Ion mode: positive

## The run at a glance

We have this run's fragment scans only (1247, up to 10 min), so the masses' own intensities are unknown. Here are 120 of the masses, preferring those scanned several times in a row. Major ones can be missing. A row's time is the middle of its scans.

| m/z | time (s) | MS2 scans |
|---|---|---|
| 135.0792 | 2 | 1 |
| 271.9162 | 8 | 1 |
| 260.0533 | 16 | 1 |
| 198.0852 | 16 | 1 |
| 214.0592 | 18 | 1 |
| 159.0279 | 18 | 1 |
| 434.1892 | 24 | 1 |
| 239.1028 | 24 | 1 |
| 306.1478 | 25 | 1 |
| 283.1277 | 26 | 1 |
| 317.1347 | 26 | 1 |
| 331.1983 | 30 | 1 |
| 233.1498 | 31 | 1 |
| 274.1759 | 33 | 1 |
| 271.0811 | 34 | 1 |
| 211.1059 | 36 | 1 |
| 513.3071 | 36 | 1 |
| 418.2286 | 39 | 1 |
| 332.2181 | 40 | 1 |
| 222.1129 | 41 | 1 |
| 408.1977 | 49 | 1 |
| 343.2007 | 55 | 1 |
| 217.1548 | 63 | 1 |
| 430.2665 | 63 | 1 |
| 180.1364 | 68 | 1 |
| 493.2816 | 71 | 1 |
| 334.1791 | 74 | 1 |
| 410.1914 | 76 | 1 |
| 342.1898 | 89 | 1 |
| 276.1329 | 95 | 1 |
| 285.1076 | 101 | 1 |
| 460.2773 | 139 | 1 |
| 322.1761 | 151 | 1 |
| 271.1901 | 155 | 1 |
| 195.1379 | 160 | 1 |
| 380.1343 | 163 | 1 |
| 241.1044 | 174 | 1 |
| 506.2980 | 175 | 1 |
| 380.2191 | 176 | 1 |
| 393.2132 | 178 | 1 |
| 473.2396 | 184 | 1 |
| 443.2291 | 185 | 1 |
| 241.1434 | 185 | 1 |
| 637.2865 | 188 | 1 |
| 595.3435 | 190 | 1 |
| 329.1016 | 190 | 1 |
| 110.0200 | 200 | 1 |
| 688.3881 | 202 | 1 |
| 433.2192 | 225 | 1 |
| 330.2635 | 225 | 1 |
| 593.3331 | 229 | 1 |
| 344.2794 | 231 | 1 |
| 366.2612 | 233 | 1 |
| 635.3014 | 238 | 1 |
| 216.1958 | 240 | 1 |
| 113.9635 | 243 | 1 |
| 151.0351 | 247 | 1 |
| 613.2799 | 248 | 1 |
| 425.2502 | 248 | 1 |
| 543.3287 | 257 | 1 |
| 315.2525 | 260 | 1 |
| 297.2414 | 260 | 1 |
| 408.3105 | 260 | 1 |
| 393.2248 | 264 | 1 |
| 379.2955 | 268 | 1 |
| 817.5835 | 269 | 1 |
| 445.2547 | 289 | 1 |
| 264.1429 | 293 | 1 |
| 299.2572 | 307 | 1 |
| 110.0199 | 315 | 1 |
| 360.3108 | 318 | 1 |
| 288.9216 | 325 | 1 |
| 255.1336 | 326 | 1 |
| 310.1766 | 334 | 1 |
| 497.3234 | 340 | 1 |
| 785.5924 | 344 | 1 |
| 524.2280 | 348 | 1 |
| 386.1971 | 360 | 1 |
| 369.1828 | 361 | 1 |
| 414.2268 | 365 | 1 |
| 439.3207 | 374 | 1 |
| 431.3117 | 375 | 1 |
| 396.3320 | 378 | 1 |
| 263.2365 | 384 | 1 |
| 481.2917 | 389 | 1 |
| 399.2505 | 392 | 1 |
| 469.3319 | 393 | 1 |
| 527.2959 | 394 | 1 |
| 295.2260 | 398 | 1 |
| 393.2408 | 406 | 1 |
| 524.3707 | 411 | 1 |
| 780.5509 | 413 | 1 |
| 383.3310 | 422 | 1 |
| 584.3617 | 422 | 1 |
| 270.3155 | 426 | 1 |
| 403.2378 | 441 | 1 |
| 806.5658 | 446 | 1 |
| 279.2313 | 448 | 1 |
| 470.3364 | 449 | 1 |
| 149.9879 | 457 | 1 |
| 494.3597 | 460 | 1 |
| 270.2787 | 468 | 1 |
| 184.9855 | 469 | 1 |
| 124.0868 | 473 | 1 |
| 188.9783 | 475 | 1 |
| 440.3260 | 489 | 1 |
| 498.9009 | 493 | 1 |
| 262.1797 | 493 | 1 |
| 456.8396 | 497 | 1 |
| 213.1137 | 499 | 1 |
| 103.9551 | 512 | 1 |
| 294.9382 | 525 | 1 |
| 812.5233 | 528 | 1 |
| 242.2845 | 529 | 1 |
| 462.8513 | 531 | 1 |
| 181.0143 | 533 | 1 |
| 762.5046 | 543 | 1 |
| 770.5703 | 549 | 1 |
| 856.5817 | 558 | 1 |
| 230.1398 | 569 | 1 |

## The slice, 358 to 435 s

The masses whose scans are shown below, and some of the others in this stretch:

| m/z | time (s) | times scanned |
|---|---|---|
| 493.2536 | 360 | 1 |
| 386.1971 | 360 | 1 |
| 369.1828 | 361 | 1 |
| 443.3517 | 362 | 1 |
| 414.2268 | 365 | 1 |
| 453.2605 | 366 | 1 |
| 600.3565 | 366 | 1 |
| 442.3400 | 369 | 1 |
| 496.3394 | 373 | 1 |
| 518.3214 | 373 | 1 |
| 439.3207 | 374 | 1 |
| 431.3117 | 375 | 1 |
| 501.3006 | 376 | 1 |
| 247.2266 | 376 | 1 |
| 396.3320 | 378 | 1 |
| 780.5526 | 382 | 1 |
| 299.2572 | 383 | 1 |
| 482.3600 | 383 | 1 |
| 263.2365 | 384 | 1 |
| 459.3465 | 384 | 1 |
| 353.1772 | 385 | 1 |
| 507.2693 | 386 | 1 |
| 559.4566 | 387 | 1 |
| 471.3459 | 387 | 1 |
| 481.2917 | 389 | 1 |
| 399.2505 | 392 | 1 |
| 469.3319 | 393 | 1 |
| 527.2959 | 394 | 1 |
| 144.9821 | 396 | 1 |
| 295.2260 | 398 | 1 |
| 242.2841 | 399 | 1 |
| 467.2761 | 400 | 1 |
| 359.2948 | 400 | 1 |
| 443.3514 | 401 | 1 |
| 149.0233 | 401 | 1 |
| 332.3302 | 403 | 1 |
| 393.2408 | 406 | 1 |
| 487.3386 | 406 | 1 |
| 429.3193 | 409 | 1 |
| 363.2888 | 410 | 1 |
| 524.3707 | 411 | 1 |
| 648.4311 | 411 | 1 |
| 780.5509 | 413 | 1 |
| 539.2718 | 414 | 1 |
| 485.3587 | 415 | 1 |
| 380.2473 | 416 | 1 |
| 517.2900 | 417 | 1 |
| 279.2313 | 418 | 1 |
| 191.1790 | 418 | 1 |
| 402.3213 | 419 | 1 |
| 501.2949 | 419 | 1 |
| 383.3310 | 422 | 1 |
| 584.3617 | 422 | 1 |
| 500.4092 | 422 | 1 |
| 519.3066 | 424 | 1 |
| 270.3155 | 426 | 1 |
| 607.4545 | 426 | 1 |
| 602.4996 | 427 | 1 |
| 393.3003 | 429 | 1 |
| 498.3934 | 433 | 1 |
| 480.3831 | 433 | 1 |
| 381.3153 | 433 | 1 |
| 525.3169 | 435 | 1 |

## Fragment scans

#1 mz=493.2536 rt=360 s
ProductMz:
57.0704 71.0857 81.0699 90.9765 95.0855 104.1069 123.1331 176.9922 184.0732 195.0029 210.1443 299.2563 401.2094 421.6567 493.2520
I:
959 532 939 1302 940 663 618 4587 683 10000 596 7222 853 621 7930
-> Lipid LPG 15:0 (C21H43O9P, [M+Na]+); chains and positions are not fixed. Estimated probability 0.91.
Peak assignments: 493.2520 C21H43NaO9P+ (precursor); 401.2094 C20H34O6P+; 195.0029 C3H9NaO6P+; 176.9922 C3H7NaO5P+; 95.0855 C7H11+; 81.0699 C6H9+; 71.0857 C5H11+; 57.0704 C4H9+

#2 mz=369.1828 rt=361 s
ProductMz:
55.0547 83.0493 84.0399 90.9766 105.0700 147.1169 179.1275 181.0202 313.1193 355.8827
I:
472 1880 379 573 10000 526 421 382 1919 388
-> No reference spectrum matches. Ranked ion formulas (unconfirmed): C19H30O5P+, score 0.64. The first would be C19H29O5P as [M+H]+. Assuming C19H30O5P+: peaks explained: 313.1193 C15H22O5P+, 147.1169 C11H15+, 105.0700 C8H9+, 83.0493 C5H7O+, 55.0547 C4H7+. Mass differences fit C4H8 to 313.1193.

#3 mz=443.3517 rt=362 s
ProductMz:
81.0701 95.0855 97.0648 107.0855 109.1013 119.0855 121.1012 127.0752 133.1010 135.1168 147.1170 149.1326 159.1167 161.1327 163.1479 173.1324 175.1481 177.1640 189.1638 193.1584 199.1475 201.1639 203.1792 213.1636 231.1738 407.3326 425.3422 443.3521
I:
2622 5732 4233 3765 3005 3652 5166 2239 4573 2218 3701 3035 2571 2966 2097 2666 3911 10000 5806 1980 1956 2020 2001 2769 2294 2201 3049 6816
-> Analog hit: Soyaspongenol C | CC1(C)C=CC2(C)CCC3(C)C(=CCC4C5(C)CCC(O)C(C)(CO)C5CCC43C)C2C1 | [M+H]+ | delta +1.9793 | +O -CH2. 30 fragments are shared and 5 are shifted. Likely C29H46O3, observed as [M+H]+. The formula is firmer than the structure.
Peak assignments: 443.3521 C29H47O3+ (precursor); 425.3422 C29H45O2+ (H2O lost); 231.1738 C16H23O+; 213.1636 C16H21+; 203.1792 C15H23+; 201.1639 C15H21+; 199.1475 C15H19+; 193.1584 C13H21O+; 189.1638 C14H21+; 177.1640 C13H21+; 175.1481 C13H19+; 173.1324 C13H17+; 163.1479 C12H19+; 161.1327 C12H17+; 159.1167 C12H15+; 149.1326 C11H17+; 147.1170 C11H15+; 135.1168 C10H15+; 133.1010 C10H13+; 121.1012 C9H13+; 119.0855 C9H11+; 109.1013 C8H13+; 107.0855 C8H11+; 97.0648 C6H9O+; 95.0855 C7H11+; 81.0701 C6H9+

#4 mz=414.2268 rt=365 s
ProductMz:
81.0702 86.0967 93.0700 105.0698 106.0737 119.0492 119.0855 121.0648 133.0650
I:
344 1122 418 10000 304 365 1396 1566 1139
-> Level 4: C24H32NO5+.
Peak assignments: 133.0650 C9H9O+; 121.0648 C8H9O+; 119.0855 C9H11+; 105.0698 C8H9+; 93.0700 C7H9+; 86.0967 C5H12N+

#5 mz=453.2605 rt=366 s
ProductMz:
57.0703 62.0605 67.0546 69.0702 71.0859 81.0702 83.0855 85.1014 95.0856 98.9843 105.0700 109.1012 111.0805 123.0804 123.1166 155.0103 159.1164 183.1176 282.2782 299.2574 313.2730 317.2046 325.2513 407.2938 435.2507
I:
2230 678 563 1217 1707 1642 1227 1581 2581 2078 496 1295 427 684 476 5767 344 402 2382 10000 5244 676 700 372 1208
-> Formula C21H41O8P ([M+H]+), rings plus double bonds: 2. No structure assigned.
Peak assignments: 435.2507 C21H40O7P+ (H2O lost); 325.2513 C16H38O4P+; 313.2730 C19H37O3+; 299.2574 C18H35O3+; 183.1176 C14H15+; 155.0103 C3H8O5P+; 123.1166 C9H15+; 123.0804 C8H11O+; 111.0805 C7H11O+; 109.1012 C8H13+; 105.0700 C8H9+; 98.9843 H4O4P+; 95.0856 C7H11+; 85.1014 C6H13+; 83.0855 C6H11+; 81.0702 C6H9+; 71.0859 C5H11+; 69.0702 C5H9+; 67.0546 C5H7+; 57.0703 C4H9+

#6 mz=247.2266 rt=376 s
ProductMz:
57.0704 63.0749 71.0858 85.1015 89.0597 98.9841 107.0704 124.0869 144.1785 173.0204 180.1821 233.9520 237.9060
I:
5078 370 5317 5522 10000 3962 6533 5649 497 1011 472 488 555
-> Tentatively 2-(2-decoxyethoxy)ethanol, CCCCCCCCCCOCCOCCO or a related isomer (C14H30O3, [M+H]+). Estimated probability 0.54. Likely class: Organooxygen compounds.
Peak assignments: 107.0704 C4H11O3+; 85.1015 C6H13+; 71.0858 C5H11+; 57.0704 C4H9+

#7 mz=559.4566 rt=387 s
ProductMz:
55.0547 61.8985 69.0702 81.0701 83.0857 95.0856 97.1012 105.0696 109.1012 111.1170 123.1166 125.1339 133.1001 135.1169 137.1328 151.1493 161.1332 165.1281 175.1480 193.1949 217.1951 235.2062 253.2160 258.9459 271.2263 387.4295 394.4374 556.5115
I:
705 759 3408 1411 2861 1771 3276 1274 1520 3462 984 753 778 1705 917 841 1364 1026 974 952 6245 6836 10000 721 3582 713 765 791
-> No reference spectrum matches. Ranked ion formulas (unconfirmed): C32H63O7+, score 0.86. The first would be C32H62O7 as [M+H]+. Assuming C32H63O7+: fragment formulas: 271.2263 C16H31O3+, 253.2160 C16H29O2+, 235.2062 C16H27O+, 217.1951 C16H25+, 193.1949 C14H25+, 175.1480 C13H19+, 165.1281 C11H17O+, 161.1332 C12H17+, 137.1328 C10H17+, 135.1169 C10H15+, 123.1166 C9H15+, 111.1170 C8H15+, 109.1012 C8H13+, 105.0696 C8H9+, 97.1012 C7H13+, 95.0856 C7H11+, 83.0857 C6H11+, 81.0701 C6H9+, 69.0702 C5H9+, 55.0547 C4H7+.

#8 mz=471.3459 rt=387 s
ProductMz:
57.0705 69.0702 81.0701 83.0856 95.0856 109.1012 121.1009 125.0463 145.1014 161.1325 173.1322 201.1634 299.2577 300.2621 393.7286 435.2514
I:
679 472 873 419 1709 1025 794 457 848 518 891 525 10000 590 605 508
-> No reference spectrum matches. Ranked ion formulas (unconfirmed): C30H47O4+, score 0.83. Assuming C30H47O4+: fragment formulas: 299.2577 C18H35O3+, 201.1634 C15H21+, 173.1322 C13H17+, 161.1325 C12H17+, 145.1014 C11H13+, 121.1009 C9H13+, 109.1012 C8H13+, 95.0856 C7H11+, 83.0856 C6H11+, 81.0701 C6H9+, 69.0702 C5H9+, 57.0705 C4H9+.

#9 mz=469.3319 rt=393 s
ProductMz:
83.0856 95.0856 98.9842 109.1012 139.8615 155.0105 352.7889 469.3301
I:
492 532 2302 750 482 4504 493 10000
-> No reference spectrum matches. No confident formula. By mass alone: 109.1012 C8H13+, 95.0856 C7H11+, 83.0856 C6H11+.

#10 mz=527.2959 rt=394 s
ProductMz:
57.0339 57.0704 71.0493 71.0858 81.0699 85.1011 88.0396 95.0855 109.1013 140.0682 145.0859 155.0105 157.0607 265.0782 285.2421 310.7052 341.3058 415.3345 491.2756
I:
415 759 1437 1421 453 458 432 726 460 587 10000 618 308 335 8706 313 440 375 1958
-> Ion C24H48O10P+, likely [M+H]+ of C24H47O10P; structure open. Estimated probability 0.99.
Peak assignments: 491.2756 C24H44O8P+ (2 H2O lost); 341.3058 C21H41O3+; 285.2421 C17H33O3+; 155.0105 C3H8O5P+; 145.0859 C7H13O3+; 109.1013 C8H13+; 95.0855 C7H11+; 85.1011 C6H13+; 81.0699 C6H9+; 71.0858 C5H11+; 71.0493 C4H7O+; 57.0704 C4H9+; 57.0339 C3H5O+

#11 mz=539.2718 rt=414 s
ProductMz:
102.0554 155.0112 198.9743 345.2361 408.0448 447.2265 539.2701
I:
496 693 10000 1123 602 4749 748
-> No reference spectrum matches. Ranked ion formulas (unconfirmed): C28H40N2NaO7+, score 0.11.

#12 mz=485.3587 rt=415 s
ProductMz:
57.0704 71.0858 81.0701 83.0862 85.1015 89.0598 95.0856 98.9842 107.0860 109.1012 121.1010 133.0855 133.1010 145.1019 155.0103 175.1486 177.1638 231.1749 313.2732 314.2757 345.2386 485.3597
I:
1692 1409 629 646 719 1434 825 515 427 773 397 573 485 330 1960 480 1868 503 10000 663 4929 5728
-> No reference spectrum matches. Ranked ion formulas (unconfirmed): C26H49N2O6+, score 0.45. By mass alone: 109.1012 C8H13+, 95.0856 C7H11+, 89.0598 C4H9O2+, 85.1015 C6H13+, 83.0862 C6H11+, 81.0701 C6H9+, 71.0858 C5H11+, 57.0704 C4H9+.

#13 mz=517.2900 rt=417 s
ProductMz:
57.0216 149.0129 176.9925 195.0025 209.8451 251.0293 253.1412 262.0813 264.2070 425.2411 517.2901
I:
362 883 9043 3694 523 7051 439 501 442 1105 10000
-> A weak lead: LPG O-18:2, C24H47O8P, [M+Na]+. Estimated probability 0.66.
Peak assignments: 517.2901 C24H47NaO8P+ (precursor); 425.2411 C21H39NaO5P+ (C3H8O3 lost); 253.1412 C12H22NaO4+; 251.0293 C6H13NaO7P+; 195.0025 C3H9NaO6P+; 176.9925 C3H7NaO5P+

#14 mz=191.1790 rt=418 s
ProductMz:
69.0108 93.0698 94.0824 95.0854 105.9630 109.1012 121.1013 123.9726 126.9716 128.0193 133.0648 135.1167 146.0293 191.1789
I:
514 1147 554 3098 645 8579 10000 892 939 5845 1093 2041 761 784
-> Ion formula C14H23+; adduct and structure open. Estimated probability 1.00.
Ranked candidates for C14H24O [M+H-H2O]+: 11% CC1(C)CCCC2(C)C(CO)=CCCC12; 89% none of these
Peak assignments: 191.1789 C14H23+ (precursor); 135.1167 C10H15+ (C4H8 lost); 121.1013 C9H13+ (C5H10 lost); 109.1012 C8H13+ (C6H10 lost); 95.0854 C7H11+ (C7H12 lost); 93.0698 C7H9+ (C7H14 lost)

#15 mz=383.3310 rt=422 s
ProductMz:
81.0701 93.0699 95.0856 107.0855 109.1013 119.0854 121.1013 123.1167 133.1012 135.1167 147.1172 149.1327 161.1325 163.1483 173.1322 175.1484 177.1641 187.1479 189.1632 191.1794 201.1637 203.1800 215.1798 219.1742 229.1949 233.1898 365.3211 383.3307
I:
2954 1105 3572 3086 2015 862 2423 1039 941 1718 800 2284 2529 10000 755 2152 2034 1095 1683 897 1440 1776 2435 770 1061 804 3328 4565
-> Ion formula C27H43O+; adduct and structure open. Estimated probability 1.00.
Peak assignments: 383.3307 C27H43O+ (precursor); 365.3211 C27H41+ (H2O lost); 233.1898 C16H25O+; 229.1949 C17H25+; 219.1742 C15H23O+; 215.1798 C16H23+; 203.1800 C15H23+; 201.1637 C15H21+; 191.1794 C14H23+; 189.1632 C14H21+; 187.1479 C14H19+; 177.1641 C13H21+; 175.1484 C13H19+; 173.1322 C13H17+; 163.1483 C12H19+; 161.1325 C12H17+; 149.1327 C11H17+; 147.1172 C11H15+; 135.1167 C10H15+; 133.1012 C10H13+; 123.1167 C9H15+; 121.1013 C9H13+; 119.0854 C9H11+; 109.1013 C8H13+; 107.0855 C8H11+; 95.0856 C7H11+; 93.0699 C7H9+; 81.0701 C6H9+

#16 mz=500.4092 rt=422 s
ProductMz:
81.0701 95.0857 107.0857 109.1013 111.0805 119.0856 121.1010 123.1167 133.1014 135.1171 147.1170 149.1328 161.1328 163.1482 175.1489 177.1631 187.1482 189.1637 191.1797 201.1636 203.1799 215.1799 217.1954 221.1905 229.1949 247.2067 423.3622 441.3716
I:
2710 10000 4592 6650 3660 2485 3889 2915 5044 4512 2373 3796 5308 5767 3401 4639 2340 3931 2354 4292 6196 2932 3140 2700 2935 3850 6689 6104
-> Tentative composition C32H54NO3+. Estimated probability 0.76.
Peak assignments: 441.3716 C30H49O2+ (C2H5NO lost); 423.3622 C30H47O+ (C2H7NO2 lost); 247.2067 C17H27O+; 229.1949 C17H25+; 221.1905 C15H25O+; 217.1954 C16H25+; 215.1799 C16H23+; 203.1799 C15H23+; 201.1636 C15H21+; 191.1797 C14H23+; 189.1637 C14H21+; 187.1482 C14H19+; 177.1631 C13H21+; 175.1489 C13H19+; 163.1482 C12H19+; 161.1328 C12H17+; 149.1328 C11H17+; 147.1170 C11H15+; 135.1171 C10H15+; 133.1014 C10H13+; 123.1167 C9H15+; 121.1010 C9H13+; 119.0856 C9H11+; 111.0805 C7H11O+; 109.1013 C8H13+; 107.0857 C8H11+; 95.0857 C7H11+; 81.0701 C6H9+

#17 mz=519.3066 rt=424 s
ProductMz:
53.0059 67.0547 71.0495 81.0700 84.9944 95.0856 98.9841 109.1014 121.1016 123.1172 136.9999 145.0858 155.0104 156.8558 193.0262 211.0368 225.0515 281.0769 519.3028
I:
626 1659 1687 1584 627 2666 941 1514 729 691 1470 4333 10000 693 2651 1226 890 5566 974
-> Tentative composition C26H48O8P+. This ion alone may not settle the call. Estimated probability 0.73.
Peak assignments: 519.3028 C26H48O8P+ (precursor); 225.0515 C7H14O6P+; 211.0368 C6H12O6P+; 193.0262 C6H10O5P+; 155.0104 C3H8O5P+; 145.0858 C7H13O3+; 136.9999 C3H6O4P+; 123.1172 C9H15+; 121.1016 C9H13+; 109.1014 C8H13+; 98.9841 H4O4P+; 95.0856 C7H11+; 81.0700 C6H9+; 71.0495 C4H7O+; 67.0547 C5H7+

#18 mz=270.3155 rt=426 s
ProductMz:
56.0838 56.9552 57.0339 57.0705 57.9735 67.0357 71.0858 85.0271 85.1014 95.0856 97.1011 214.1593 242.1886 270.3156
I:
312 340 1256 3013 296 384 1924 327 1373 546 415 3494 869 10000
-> Ion formula C18H40N+; adduct and structure open. Estimated probability 0.96.
Peak assignments: 270.3156 C18H40N+ (precursor); 97.1011 C7H13+; 85.1014 C6H13+; 71.0858 C5H11+; 57.0705 C4H9+

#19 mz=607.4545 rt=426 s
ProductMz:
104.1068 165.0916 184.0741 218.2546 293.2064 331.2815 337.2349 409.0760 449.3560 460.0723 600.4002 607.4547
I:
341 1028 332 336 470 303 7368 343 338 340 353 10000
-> Tentative composition C34H64NaO7+.
Peak assignments: 607.4547 C34H64NaO7+ (precursor); 337.2349 C18H34NaO4+; 165.0916 C10H13O2+

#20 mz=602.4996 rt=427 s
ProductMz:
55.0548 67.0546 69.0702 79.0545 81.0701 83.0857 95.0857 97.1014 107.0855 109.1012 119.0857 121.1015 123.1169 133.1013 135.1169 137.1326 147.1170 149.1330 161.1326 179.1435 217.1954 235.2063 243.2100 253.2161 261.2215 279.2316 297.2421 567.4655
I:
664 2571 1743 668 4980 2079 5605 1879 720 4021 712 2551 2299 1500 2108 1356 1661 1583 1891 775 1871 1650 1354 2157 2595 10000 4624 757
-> Ion C34H68NO7+, likely [M+NH4]+ of C34H64O7; structure open. Estimated probability 0.92.
Peak assignments: 297.2421 C18H33O3+; 279.2316 C18H31O2+; 261.2215 C18H29O+; 253.2161 C16H29O2+; 243.2100 C18H27+; 235.2063 C16H27O+; 217.1954 C16H25+; 179.1435 C12H19O+; 161.1326 C12H17+; 149.1330 C11H17+; 147.1170 C11H15+; 137.1326 C10H17+; 135.1169 C10H15+; 133.1013 C10H13+; 123.1169 C9H15+; 121.1015 C9H13+; 119.0857 C9H11+; 109.1012 C8H13+; 107.0855 C8H11+; 97.1014 C7H13+; 95.0857 C7H11+; 83.0857 C6H11+; 81.0701 C6H9+; 79.0545 C6H7+; 69.0702 C5H9+; 67.0546 C5H7+; 55.0548 C4H7+

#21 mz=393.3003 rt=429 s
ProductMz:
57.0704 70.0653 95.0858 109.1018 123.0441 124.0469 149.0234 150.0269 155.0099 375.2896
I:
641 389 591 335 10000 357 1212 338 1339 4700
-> Ion C24H41O4+, likely [M+H]+ of C24H40O4; structure open. Estimated probability 0.93.
Ranked candidates for C24H40O4 [M+H]+: 7% O=C(O)CCCCCCCCCCCCCCCCCc1cc(O)cc(O)c1 (in silico); 6% Dihydromerulinic acid A, CCCCCCCCCCCCCCCCCc1cc(O)cc(O)c1C(=O)O; 3% 18-(2,6-dihydroxyphenyl)octadecanoic acid, O=C(O)CCCCCCCCCCCCCCCCCc1c(O)cccc1O; 84% none of these
Peak assignments: 375.2896 C24H39O3+ (H2O lost); 149.0234 C8H5O3+; 123.0441 C7H7O2+; 95.0858 C7H11+; 57.0704 C4H9+

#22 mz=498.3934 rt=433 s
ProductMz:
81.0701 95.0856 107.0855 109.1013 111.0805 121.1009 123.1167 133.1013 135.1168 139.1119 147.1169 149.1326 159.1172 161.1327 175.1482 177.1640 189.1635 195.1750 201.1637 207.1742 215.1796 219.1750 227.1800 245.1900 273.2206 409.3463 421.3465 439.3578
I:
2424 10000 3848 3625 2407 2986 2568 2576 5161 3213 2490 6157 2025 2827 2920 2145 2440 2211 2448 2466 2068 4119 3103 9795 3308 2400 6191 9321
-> Ion formula C32H52NO3+; adduct and structure open. Estimated probability 0.92.
Peak assignments: 439.3578 C30H47O2+ (C2H5NO lost); 421.3465 C30H45O+ (C2H7NO2 lost); 409.3463 C29H45O+ (C3H7NO2 lost); 273.2206 C19H29O+; 245.1900 C17H25O+; 227.1800 C17H23+; 219.1750 C15H23O+; 215.1796 C16H23+; 207.1742 C14H23O+; 201.1637 C15H21+; 195.1750 C13H23O+; 189.1635 C14H21+; 177.1640 C13H21+; 175.1482 C13H19+; 161.1327 C12H17+; 159.1172 C12H15+; 149.1326 C11H17+; 147.1169 C11H15+; 139.1119 C9H15O+; 135.1168 C10H15+; 133.1013 C10H13+; 123.1167 C9H15+; 121.1009 C9H13+; 111.0805 C7H11O+; 109.1013 C8H13+; 107.0855 C8H11+; 95.0856 C7H11+; 81.0701 C6H9+

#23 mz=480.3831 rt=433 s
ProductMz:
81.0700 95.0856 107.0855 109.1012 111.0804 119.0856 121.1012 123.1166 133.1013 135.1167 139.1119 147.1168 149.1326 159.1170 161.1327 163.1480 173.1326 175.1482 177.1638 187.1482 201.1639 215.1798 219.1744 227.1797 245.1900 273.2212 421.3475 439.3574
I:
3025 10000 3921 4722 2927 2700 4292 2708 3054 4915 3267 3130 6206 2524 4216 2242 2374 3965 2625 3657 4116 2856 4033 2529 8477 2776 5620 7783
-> Tentative composition C32H50NO2+. Estimated probability 0.50.
Peak assignments: 439.3574 C30H47O2+ (C2H3N lost); 421.3475 C30H45O+ (C2H5NO lost); 273.2212 C19H29O+; 245.1900 C17H25O+; 227.1797 C17H23+; 219.1744 C15H23O+; 215.1798 C16H23+; 201.1639 C15H21+; 187.1482 C14H19+; 177.1638 C13H21+; 175.1482 C13H19+; 173.1326 C13H17+; 163.1480 C12H19+; 161.1327 C12H17+; 159.1170 C12H15+; 149.1326 C11H17+; 147.1168 C11H15+; 139.1119 C9H15O+; 135.1167 C10H15+; 133.1013 C10H13+; 123.1166 C9H15+; 121.1012 C9H13+; 119.0856 C9H11+; 111.0804 C7H11O+; 109.1012 C8H13+; 107.0855 C8H11+; 95.0856 C7H11+; 81.0700 C6H9+

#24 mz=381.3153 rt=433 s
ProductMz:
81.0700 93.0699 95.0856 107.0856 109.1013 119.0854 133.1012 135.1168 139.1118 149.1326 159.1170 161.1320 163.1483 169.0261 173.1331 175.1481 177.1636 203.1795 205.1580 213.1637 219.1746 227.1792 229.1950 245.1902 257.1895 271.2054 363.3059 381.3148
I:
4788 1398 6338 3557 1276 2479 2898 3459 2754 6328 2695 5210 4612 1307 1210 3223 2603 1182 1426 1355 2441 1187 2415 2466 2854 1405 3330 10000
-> Ion formula C27H41O+; adduct and structure open. Estimated probability 0.99.
Peak assignments: 381.3148 C27H41O+ (precursor); 363.3059 C27H39+ (H2O lost); 271.2054 C19H27O+; 257.1895 C18H25O+; 245.1902 C17H25O+; 229.1950 C17H25+; 227.1792 C17H23+; 219.1746 C15H23O+; 213.1637 C16H21+; 205.1580 C14H21O+; 203.1795 C15H23+; 177.1636 C13H21+; 175.1481 C13H19+; 173.1331 C13H17+; 163.1483 C12H19+; 161.1320 C12H17+; 159.1170 C12H15+; 149.1326 C11H17+; 139.1118 C9H15O+; 135.1168 C10H15+; 133.1012 C10H13+; 119.0854 C9H11+; 109.1013 C8H13+; 107.0856 C8H11+; 95.0856 C7H11+; 93.0699 C7H9+; 81.0700 C6H9+

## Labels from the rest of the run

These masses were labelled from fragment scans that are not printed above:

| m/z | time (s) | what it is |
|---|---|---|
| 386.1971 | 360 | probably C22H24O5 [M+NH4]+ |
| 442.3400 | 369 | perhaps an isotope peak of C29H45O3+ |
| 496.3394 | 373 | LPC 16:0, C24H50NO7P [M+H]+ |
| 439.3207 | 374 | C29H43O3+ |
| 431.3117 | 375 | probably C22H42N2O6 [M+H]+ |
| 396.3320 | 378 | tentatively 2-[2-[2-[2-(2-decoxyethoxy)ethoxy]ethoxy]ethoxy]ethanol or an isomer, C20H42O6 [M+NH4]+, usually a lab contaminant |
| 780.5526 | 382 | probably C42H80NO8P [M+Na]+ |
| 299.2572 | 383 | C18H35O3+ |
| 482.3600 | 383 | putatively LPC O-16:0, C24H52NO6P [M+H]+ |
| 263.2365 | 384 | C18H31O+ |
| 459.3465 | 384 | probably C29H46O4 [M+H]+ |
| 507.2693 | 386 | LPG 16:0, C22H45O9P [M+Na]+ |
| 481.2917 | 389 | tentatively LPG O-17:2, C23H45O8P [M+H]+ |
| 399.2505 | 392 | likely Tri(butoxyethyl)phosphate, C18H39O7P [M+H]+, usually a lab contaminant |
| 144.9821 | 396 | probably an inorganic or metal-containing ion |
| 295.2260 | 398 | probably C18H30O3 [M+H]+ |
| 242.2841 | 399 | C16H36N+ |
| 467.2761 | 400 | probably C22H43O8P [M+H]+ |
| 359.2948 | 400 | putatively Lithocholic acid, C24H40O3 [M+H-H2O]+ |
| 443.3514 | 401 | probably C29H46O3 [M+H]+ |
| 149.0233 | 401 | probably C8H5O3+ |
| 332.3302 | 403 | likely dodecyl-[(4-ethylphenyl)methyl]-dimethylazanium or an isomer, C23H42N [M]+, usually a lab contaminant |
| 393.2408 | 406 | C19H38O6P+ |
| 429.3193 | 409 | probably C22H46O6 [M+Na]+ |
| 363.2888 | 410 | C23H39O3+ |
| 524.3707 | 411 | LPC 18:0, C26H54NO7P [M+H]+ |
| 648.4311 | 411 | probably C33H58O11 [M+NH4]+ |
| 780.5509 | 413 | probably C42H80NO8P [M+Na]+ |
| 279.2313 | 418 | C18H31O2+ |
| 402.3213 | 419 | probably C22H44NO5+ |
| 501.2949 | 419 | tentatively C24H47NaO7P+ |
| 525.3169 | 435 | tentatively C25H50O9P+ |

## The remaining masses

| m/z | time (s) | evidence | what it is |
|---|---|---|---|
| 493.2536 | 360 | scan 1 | LPG 15:0, C21H43O9P [M+Na]+ |
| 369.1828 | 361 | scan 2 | no label |
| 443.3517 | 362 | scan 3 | probably C29H46O3 [M+H]+ |
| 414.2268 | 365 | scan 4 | C24H32NO5+ |
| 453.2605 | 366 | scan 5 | probably C21H41O8P [M+H]+ |
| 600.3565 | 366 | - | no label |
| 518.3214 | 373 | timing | probably [M+Na]+ of the molecule that gives 496.3394 (LPC 16:0) |
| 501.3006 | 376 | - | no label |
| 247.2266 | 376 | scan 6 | tentatively 2-(2-decoxyethoxy)ethanol or an isomer, C14H30O3 [M+H]+, usually a lab contaminant |
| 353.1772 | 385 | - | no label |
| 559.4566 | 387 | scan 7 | no label |
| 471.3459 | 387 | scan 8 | no label |
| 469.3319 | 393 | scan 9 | no label |
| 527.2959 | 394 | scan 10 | probably C24H47O10P [M+H]+ |
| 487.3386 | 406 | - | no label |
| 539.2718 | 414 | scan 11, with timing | probably [M+2Na-H]+ of the molecule that gives 517.2900 (tentatively LPG O-18:2) |
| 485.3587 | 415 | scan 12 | no label |
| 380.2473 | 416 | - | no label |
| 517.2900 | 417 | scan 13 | tentatively LPG O-18:2, C24H47O8P [M+Na]+ |
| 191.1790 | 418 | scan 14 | C14H23+ |
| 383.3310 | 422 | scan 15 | C27H43O+ |
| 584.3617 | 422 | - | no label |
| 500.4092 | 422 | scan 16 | tentatively C32H54NO3+ |
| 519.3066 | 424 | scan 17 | tentatively C26H48O8P+ |
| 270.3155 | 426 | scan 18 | C18H40N+ |
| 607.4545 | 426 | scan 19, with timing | probably [M+Na]+ of the molecule that gives 602.4996 (C34H64O7) |
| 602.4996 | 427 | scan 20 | probably C34H64O7 [M+NH4]+ |
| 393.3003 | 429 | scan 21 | probably C24H40O4 [M+H]+ |
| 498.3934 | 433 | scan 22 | C32H52NO3+ |
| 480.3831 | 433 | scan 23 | tentatively C32H50NO2+ |
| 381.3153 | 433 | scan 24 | C27H41O+ |

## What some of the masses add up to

- At 373 s, 2 masses probably come from one molecule, LPC 16:0 (C24H50NO7P): 496.3394 [M+H]+ and 518.3214 [M+Na]+.
- At 417 s, 2 masses probably come from one molecule, tentatively LPG O-18:2 (C24H47O8P): 517.2900 [M+Na]+ and 539.2718 [M+2Na-H]+.
- At 427 s, 2 masses probably come from one molecule, C34H64O7: 602.4996 [M+NH4]+ and 607.4545 [M+Na]+.